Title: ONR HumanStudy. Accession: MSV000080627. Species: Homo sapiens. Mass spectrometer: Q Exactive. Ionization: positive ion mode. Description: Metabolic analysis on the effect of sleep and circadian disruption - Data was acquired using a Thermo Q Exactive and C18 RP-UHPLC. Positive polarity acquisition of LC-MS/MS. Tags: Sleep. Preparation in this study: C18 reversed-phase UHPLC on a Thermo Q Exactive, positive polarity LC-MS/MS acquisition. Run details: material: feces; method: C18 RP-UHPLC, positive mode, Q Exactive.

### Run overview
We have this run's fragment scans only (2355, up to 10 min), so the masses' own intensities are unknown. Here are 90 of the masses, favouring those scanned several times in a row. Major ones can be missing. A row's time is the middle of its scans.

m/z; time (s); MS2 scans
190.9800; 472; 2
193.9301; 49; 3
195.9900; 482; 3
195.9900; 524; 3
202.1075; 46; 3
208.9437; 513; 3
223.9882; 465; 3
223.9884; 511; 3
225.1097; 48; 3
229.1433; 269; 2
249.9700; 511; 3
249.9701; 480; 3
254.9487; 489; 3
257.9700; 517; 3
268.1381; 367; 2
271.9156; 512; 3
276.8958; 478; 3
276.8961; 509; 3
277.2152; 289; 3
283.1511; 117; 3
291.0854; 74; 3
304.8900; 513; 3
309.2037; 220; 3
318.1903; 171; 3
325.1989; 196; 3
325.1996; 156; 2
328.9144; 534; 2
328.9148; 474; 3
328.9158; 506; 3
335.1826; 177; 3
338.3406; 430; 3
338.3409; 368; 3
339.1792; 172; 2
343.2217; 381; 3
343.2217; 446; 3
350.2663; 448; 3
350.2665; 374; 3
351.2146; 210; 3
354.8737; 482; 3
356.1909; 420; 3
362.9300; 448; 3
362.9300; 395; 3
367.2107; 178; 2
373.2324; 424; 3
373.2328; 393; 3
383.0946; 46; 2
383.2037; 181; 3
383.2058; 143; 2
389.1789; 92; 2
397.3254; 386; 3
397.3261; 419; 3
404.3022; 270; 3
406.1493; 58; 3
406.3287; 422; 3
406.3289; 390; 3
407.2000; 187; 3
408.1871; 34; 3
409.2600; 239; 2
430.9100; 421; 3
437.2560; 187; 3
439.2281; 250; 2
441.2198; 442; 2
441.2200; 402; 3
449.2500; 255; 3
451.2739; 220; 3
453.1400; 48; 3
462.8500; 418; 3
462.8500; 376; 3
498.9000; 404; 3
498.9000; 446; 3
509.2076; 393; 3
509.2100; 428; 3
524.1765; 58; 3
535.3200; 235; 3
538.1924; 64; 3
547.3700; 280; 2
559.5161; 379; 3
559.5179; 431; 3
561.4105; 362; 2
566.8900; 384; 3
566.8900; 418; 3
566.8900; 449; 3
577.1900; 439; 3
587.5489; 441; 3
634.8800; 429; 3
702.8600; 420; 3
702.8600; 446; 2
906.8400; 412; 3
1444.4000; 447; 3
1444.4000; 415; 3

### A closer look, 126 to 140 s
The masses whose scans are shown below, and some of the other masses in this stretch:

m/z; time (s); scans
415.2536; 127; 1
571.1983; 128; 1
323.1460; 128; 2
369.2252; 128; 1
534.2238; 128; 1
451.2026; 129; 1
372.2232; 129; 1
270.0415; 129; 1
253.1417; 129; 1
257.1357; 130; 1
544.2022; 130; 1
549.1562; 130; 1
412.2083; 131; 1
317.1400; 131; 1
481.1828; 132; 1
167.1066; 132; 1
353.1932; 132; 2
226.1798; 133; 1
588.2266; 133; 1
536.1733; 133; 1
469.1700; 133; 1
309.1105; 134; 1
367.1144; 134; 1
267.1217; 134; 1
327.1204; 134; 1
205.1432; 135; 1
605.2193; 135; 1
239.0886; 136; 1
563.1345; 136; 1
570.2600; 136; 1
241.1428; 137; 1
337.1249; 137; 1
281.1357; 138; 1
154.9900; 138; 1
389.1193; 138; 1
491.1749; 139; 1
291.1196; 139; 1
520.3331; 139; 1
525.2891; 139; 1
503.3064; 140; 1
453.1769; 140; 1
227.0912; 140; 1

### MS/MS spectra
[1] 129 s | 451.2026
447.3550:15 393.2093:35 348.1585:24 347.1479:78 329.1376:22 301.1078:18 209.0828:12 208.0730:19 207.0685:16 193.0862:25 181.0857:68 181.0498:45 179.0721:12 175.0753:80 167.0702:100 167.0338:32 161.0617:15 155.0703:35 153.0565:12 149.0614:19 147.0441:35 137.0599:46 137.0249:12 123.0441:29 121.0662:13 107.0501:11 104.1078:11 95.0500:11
Fragments with one fitting formula: 107.0501 C7H7O+, 104.1078 C5H14NO+, 95.0500 C6H7O+.

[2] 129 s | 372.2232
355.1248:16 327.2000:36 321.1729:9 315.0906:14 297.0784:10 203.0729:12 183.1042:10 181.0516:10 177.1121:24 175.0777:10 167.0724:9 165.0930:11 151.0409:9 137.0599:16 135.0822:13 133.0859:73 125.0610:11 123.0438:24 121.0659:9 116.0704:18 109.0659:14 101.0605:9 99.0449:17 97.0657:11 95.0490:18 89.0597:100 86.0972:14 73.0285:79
Likely formula C15H30O9 ([M+NH4]+, ion C15H34NO9+).
Assigned peaks:
327.2000: C14H31O8+
177.1121: C8H17O4+
137.0599: C8H9O2+
133.0859: C6H13O3+
123.0438: C7H7O2+
121.0659: C8H9O+
109.0659: C7H9O+
101.0605: C5H9O2+
99.0449: C5H7O2+
97.0657: C6H9O+
95.0490: C6H7O+
89.0597: C4H9O2+
73.0285: C3H5O2+
Candidates for C15H30O9 [M+NH4]+, with the chance of each:
O=C(O)CCOCCOCCOCCOCCOCCOCCO, p=0.44
not listed, p=0.56

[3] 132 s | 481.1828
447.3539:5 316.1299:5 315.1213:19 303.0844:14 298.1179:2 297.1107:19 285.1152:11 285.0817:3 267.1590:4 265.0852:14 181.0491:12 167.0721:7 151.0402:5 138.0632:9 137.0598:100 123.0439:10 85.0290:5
Ion formula probably C27H29O8+.
Assigned peaks:
315.1213: C18H19O5+
303.0844: C16H15O6+
297.1107: C18H17O4+
267.1590: C15H23O4+
265.0852: C17H13O3+
181.0491: C9H9O4+
151.0402: C8H7O3+
137.0598: C8H9O2+
123.0439: C7H7O2+
85.0290: C4H5O2+

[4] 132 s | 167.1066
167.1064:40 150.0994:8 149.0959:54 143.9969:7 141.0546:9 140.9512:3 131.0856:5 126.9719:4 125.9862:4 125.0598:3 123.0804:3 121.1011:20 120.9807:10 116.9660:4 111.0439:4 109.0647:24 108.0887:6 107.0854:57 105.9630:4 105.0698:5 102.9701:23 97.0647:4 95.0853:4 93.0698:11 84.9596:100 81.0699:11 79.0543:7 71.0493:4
Composition C10H15O2+; not identified further.
Assigned peaks:
167.1064: C10H15O2+ (precursor)
149.0959: C10H13O+
131.0856: C10H11+
121.1011: C9H13+
111.0439: C6H7O2+
109.0647: C7H9O+
107.0854: C8H11+
105.0698: C8H9+
97.0647: C6H9O+
93.0698: C7H9+
81.0699: C6H9+
79.0543: C6H7+

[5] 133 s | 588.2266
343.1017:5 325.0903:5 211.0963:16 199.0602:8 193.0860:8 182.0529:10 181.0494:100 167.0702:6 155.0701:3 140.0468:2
Likely formula C26H34O14 ([M+NH4]+, ion C26H38NO14+).
Assigned peaks:
343.1017: C15H19O9+
325.0903: C15H17O8+
211.0963: C11H15O4+
199.0602: C9H11O5+
193.0860: C11H13O3+
181.0494: C9H9O4+
167.0702: C9H11O3+

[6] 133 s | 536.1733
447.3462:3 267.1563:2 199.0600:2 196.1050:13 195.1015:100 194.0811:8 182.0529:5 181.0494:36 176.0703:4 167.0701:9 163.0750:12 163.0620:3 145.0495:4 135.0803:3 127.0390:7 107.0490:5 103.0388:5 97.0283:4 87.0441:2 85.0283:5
Likely formula C25H26O12 ([M+NH4]+, ion C25H30NO12+). A better scan would help confirm this.
Assigned peaks:
195.1015: C11H15O3+
194.0811: C10H12NO3+
181.0494: C9H9O4+
176.0703: C10H10NO2+
167.0701: C9H11O3+
163.0750: C10H11O2+
145.0495: C6H9O4+
127.0390: C6H7O3+
107.0490: C7H7O+
103.0388: C4H7O3+
85.0283: C4H5O2+

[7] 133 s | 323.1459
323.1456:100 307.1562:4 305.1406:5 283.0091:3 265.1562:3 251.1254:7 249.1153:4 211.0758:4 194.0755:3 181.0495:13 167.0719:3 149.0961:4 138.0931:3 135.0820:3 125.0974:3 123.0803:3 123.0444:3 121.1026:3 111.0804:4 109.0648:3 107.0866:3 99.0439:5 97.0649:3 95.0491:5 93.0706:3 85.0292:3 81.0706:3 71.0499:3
Ion formula probably C15H24NaO6+.
Assigned peaks:
323.1456: C15H24NaO6+ (precursor)
251.1254: C12H20NaO4+
181.0495: C9H9O4+
149.0961: C10H13O+
123.0444: C7H7O2+
111.0804: C7H11O+
109.0648: C7H9O+
107.0866: C8H11+
99.0439: C5H7O2+
97.0649: C6H9O+
95.0491: C6H7O+
93.0706: C7H9+
85.0292: C4H5O2+
81.0706: C6H9+
71.0499: C4H7O+

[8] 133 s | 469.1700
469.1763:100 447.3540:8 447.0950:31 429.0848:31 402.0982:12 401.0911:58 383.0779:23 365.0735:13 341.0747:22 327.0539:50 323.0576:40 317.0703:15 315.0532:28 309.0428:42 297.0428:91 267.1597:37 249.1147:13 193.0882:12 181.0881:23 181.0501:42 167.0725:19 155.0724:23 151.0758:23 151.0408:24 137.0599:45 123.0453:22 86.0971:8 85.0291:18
Fragments with one fitting formula: 123.0453 C7H7O2+, 86.0971 C5H12N+, 85.0291 C4H5O2+.

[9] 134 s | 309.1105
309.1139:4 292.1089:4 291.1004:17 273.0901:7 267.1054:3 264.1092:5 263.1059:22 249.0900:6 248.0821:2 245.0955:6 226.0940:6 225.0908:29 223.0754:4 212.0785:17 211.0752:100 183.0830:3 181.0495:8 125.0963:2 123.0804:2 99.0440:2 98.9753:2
Likely formula C19H16O4 ([M+H]+, ion C19H17O4+).
Assigned peaks:
309.1139: C19H17O4+ (precursor)
291.1004: C19H15O3+
273.0901: C19H13O2+
263.1059: C18H15O2+
249.0900: C17H13O2+
245.0955: C18H13O+
225.0908: C15H13O2+
223.0754: C15H11O2+
211.0752: C14H11O2+
181.0495: C9H9O4+
Candidates for C19H16O4 [M+H]+, with the chance of each:
O=C1C=Cc2ccc(O)c(c2)-c2cc(ccc2O)CCC(=O)C1 (in silico), p=0.13
O=C1C=CC(=O)Cc2ccc(O)c(c2)-c2cc(ccc2O)CC1 (in silico), p=0.04
not listed, p=0.83

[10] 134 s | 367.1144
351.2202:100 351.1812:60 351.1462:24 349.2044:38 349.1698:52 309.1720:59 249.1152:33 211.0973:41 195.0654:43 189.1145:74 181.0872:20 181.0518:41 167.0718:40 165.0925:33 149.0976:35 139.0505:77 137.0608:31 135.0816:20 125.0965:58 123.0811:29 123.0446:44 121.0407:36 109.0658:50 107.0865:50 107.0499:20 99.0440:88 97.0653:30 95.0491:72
Fragments with one fitting formula: 135.0816 C9H11O+, 109.0658 C7H9O+, 107.0865 C8H11+, 107.0499 C7H7O+.

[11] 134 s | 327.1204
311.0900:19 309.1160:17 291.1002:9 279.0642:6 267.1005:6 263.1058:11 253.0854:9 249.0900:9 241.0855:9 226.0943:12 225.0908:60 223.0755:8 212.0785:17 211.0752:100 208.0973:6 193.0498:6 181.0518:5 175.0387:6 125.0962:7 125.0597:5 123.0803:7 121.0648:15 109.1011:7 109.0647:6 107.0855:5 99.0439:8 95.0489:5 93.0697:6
Likely formula C19H18O5 ([M+H]+, ion C19H19O5+).
Assigned peaks:
311.0900: C18H15O5+
291.1002: C19H15O3+
279.0642: C17H11O4+
267.1005: C17H15O3+
263.1058: C18H15O2+
253.0854: C16H13O3+
249.0900: C17H13O2+
241.0855: C15H13O3+
225.0908: C15H13O2+
223.0755: C15H11O2+
211.0752: C14H11O2+
193.0498: C10H9O4+
175.0387: C10H7O3+
125.0597: C7H9O2+
121.0648: C8H9O+
109.1011: C8H13+
109.0647: C7H9O+
107.0855: C8H11+
99.0439: C5H7O2+
95.0489: C6H7O+
93.0697: C7H9+
Candidates for C19H18O5 [M+H]+, with the chance of each:
O=C1CCc2ccc(O)c(c2)-c2cc(ccc2O)CCC(=O)C1O, p=0.11
not listed, p=0.89

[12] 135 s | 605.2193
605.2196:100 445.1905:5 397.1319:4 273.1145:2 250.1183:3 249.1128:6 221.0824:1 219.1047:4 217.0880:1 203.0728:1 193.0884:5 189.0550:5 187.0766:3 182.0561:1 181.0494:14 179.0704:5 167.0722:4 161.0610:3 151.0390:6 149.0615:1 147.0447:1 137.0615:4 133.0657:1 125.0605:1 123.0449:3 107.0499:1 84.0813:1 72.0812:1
Tentatively Lyoniresinol 9'-glucoside, COc1cc(C2c3c(cc(OC)c(O)c3OC)CC(CO)C2COC2OC(CO)C(O)C(O)C2O)cc(OC)c1O or a related isomer (C28H38O13, [M+Na]+).
Assigned peaks:
605.2196: C28H38NaO13+ (precursor)
445.1905: C17H33O13+
249.1128: C14H17O4+
221.0824: C12H13O4+
189.0550: C11H9O3+
187.0766: C12H11O2+
181.0494: C9H9O4+
179.0704: C10H11O3+
151.0390: C8H7O3+
147.0447: C9H7O2+
133.0657: C9H9O+
125.0605: C7H9O2+
123.0449: C7H7O2+
107.0499: C7H7O+
Candidates for C28H38O13 [M+Na]+, with the chance of each:
Lyoniresinol 9'-glucoside, COc1cc(C2c3c(cc(OC)c(O)c3OC)CC(CO)C2COC2OC(CO)C(O)C(O)C2O)cc(OC)c1O, p=0.35
Lyoniresinol 9-glucoside, COc1cc(C2c3c(cc(OC)c(O)c3OC)CC(COC3OC(CO)C(O)C(O)C3O)C2CO)cc(OC)c1O, p=0.05
not listed, p=0.60

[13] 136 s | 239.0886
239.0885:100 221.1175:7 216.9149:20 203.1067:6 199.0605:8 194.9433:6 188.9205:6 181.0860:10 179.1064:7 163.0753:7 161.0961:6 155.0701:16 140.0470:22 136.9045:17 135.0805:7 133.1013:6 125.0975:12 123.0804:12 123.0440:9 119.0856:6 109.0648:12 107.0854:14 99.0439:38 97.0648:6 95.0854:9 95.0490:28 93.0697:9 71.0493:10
Ion formula probably C10H16NaO5+.
Assigned peaks:
239.0885: C10H16NaO5+ (precursor)
181.0860: C10H13O3+
163.0753: C10H11O2+
155.0701: C8H11O3+
135.0805: C9H11O+
123.0440: C7H7O2+
119.0856: C9H11+
109.0648: C7H9O+
107.0854: C8H11+
99.0439: C5H7O2+
97.0648: C6H9O+
95.0854: C7H11+
95.0490: C6H7O+
93.0697: C7H9+
71.0493: C4H7O+

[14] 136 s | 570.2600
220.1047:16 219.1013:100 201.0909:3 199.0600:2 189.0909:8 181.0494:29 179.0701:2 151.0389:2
Tentatively 5'-Methoxyisolariciresinol 3alpha-O-beta-glucopyranoside, COc1cc2c(cc1O)C(c1cc(OC)c(O)c(OC)c1)C(COC1OC(CO)C(O)C(O)C1O)C(CO)C2 or a related isomer (C27H36O12, [M+NH4]+).
Assigned peaks:
219.1013: C13H15O3+
189.0909: C12H13O2+
181.0494: C9H9O4+
Candidates for C27H36O12 [M+NH4]+, with the chance of each:
5'-Methoxyisolariciresinol 3alpha-O-beta-glucopyranoside, COc1cc2c(cc1O)C(c1cc(OC)c(O)c(OC)c1)C(COC1OC(CO)C(O)C(O)C1O)C(CO)C2, p=0.17
Lyoniside, COc1cc(C2c3c(cc(OC)c(O)c3OC)CC(CO)C2COC2OCC(O)C(O)C2O)cc(OC)c1O, p=0.13
not listed, p=0.70

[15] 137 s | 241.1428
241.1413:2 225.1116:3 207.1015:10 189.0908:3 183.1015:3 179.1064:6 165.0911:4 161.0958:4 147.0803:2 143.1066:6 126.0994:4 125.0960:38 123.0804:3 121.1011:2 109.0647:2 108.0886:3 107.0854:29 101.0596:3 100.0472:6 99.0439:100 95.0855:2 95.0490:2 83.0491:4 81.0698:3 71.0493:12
Likely formula C13H20O4 ([M+H]+, ion C13H21O4+).
Assigned peaks:
241.1413: C13H21O4+ (precursor)
207.1015: C12H15O3+
179.1064: C11H15O2+
143.1066: C8H15O2+
107.0854: C8H11+
99.0439: C5H7O2+
71.0493: C4H7O+
Candidates for C13H20O4 [M+H]+, with the chance of each:
6,6-dimethylundecane-2,5,7,10-tetrone, CC(=O)CCC(=O)C(C)(C)C(=O)CCC(C)=O (in silico), p=0.13
tridecane-2,5,9,12-tetrone, CC(=O)CCC(=O)CCCC(=O)CCC(C)=O, p=0.08
CC12CCC3(OO1)C(C)(C)CCC(=O)C3(C)O2, p=0.03
not listed, p=0.76

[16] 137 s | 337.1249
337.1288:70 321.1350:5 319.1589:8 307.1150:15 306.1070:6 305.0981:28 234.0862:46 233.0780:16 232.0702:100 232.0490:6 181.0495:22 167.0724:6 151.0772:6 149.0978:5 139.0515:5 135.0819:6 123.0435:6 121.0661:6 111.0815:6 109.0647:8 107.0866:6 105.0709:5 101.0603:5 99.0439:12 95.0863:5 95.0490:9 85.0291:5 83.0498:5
Likely formula C15H22O7 ([M+Na]+, ion C15H22NaO7+).
Assigned peaks:
337.1288: C15H22NaO7+ (precursor)
307.1150: C14H20NaO6+
305.0981: C14H18NaO6+
233.0780: C11H14NaO4+
181.0495: C9H9O4+
123.0435: C7H7O2+
121.0661: C8H9O+
111.0815: C7H11O+
109.0647: C7H9O+
107.0866: C8H11+
105.0709: C8H9+
101.0603: C5H9O2+
99.0439: C5H7O2+
95.0863: C7H11+
95.0490: C6H7O+
85.0291: C4H5O2+
83.0498: C5H7O+
Candidates for C15H22O7 [M+Na]+, with the chance of each:
COc1cc(C=CCO)cc(OC)c1OC(CO)C(O)CO (in silico), p=0.13
not listed, p=0.87

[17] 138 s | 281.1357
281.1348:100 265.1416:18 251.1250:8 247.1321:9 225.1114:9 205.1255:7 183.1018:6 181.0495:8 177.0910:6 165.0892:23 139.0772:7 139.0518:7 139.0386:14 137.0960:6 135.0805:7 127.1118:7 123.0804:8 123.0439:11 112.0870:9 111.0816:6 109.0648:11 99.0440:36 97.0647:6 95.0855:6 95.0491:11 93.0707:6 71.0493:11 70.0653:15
Losses from the precursor: CH2O to 251.1250. Fragments with one fitting formula: 111.0816 C7H11O+, 95.0855 C7H11+, 93.0707 C7H9+, 70.0653 C4H8N+. Possible markers: 70.0653 (proline immonium).

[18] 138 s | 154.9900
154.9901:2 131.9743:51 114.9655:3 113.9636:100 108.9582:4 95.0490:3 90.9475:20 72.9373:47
Likely inorganic or metal-containing ion.

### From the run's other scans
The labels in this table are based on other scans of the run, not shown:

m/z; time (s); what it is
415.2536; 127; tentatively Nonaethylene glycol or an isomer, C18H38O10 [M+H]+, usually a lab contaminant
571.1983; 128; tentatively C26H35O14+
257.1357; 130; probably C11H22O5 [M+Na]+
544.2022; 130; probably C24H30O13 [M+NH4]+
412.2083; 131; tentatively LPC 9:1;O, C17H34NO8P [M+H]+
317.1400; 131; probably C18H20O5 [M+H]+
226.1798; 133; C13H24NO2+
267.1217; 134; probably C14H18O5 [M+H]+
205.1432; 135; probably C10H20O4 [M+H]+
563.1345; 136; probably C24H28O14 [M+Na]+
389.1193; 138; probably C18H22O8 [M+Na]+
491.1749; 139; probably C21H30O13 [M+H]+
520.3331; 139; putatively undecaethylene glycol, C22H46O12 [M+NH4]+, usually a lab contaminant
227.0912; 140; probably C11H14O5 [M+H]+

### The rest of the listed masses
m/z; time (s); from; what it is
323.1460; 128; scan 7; tentatively C15H24NaO6+
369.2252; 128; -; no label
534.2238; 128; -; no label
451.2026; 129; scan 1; no label
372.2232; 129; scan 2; probably C15H30O9 [M+NH4]+
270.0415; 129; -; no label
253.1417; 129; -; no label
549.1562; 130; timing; probably [M+Na]+ of the molecule that gives 544.2022 (C24H30O13)
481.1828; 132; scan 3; tentatively C27H29O8+
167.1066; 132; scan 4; C10H15O2+
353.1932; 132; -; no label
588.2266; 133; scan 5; probably C26H34O14 [M+NH4]+
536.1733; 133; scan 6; probably C25H26O12 [M+NH4]+
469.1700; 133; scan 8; no label
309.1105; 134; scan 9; probably C19H16O4 [M+H]+
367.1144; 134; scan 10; no label
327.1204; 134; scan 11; probably C19H18O5 [M+H]+
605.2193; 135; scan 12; tentatively Lyoniresinol 9'-glucoside or an isomer, C28H38O13 [M+Na]+
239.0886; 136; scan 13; tentatively C10H16NaO5+
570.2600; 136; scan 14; tentatively 5'-Methoxyisolariciresinol 3alpha-O-beta-glucopyranoside or an isomer, C27H36O12 [M+NH4]+
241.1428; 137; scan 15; probably C13H20O4 [M+H]+
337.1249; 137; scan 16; probably C15H22O7 [M+Na]+
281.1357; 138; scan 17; no label
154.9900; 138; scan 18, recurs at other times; probably an inorganic or metal-containing ion (perhaps background, or a peak's tail)
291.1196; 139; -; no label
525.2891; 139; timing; probably [M+Na]+ of the molecule that gives 520.3331 (putatively undecaethylene glycol), usually a lab contaminant
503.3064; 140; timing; probably [M+H]+ of the molecule that gives 520.3331 (putatively undecaethylene glycol), usually a lab contaminant
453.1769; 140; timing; probably [2M+H]+ of the molecule that gives 227.0912 (C11H14O5)

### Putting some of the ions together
- At 130 s, 2 masses probably come from one molecule, C24H30O13: 544.2022 [M+NH4]+ and 549.1562 [M+Na]+.
- At 139 s, 3 masses probably come from one molecule, putatively undecaethylene glycol (C22H46O12), usually a lab contaminant: 520.3331 [M+NH4]+, 503.3064 [M+H]+ and 525.2891 [M+Na]+.
- At 140 s, 2 masses probably come from one molecule, C11H14O5: 227.0912 [M+H]+ and 453.1769 [2M+H]+.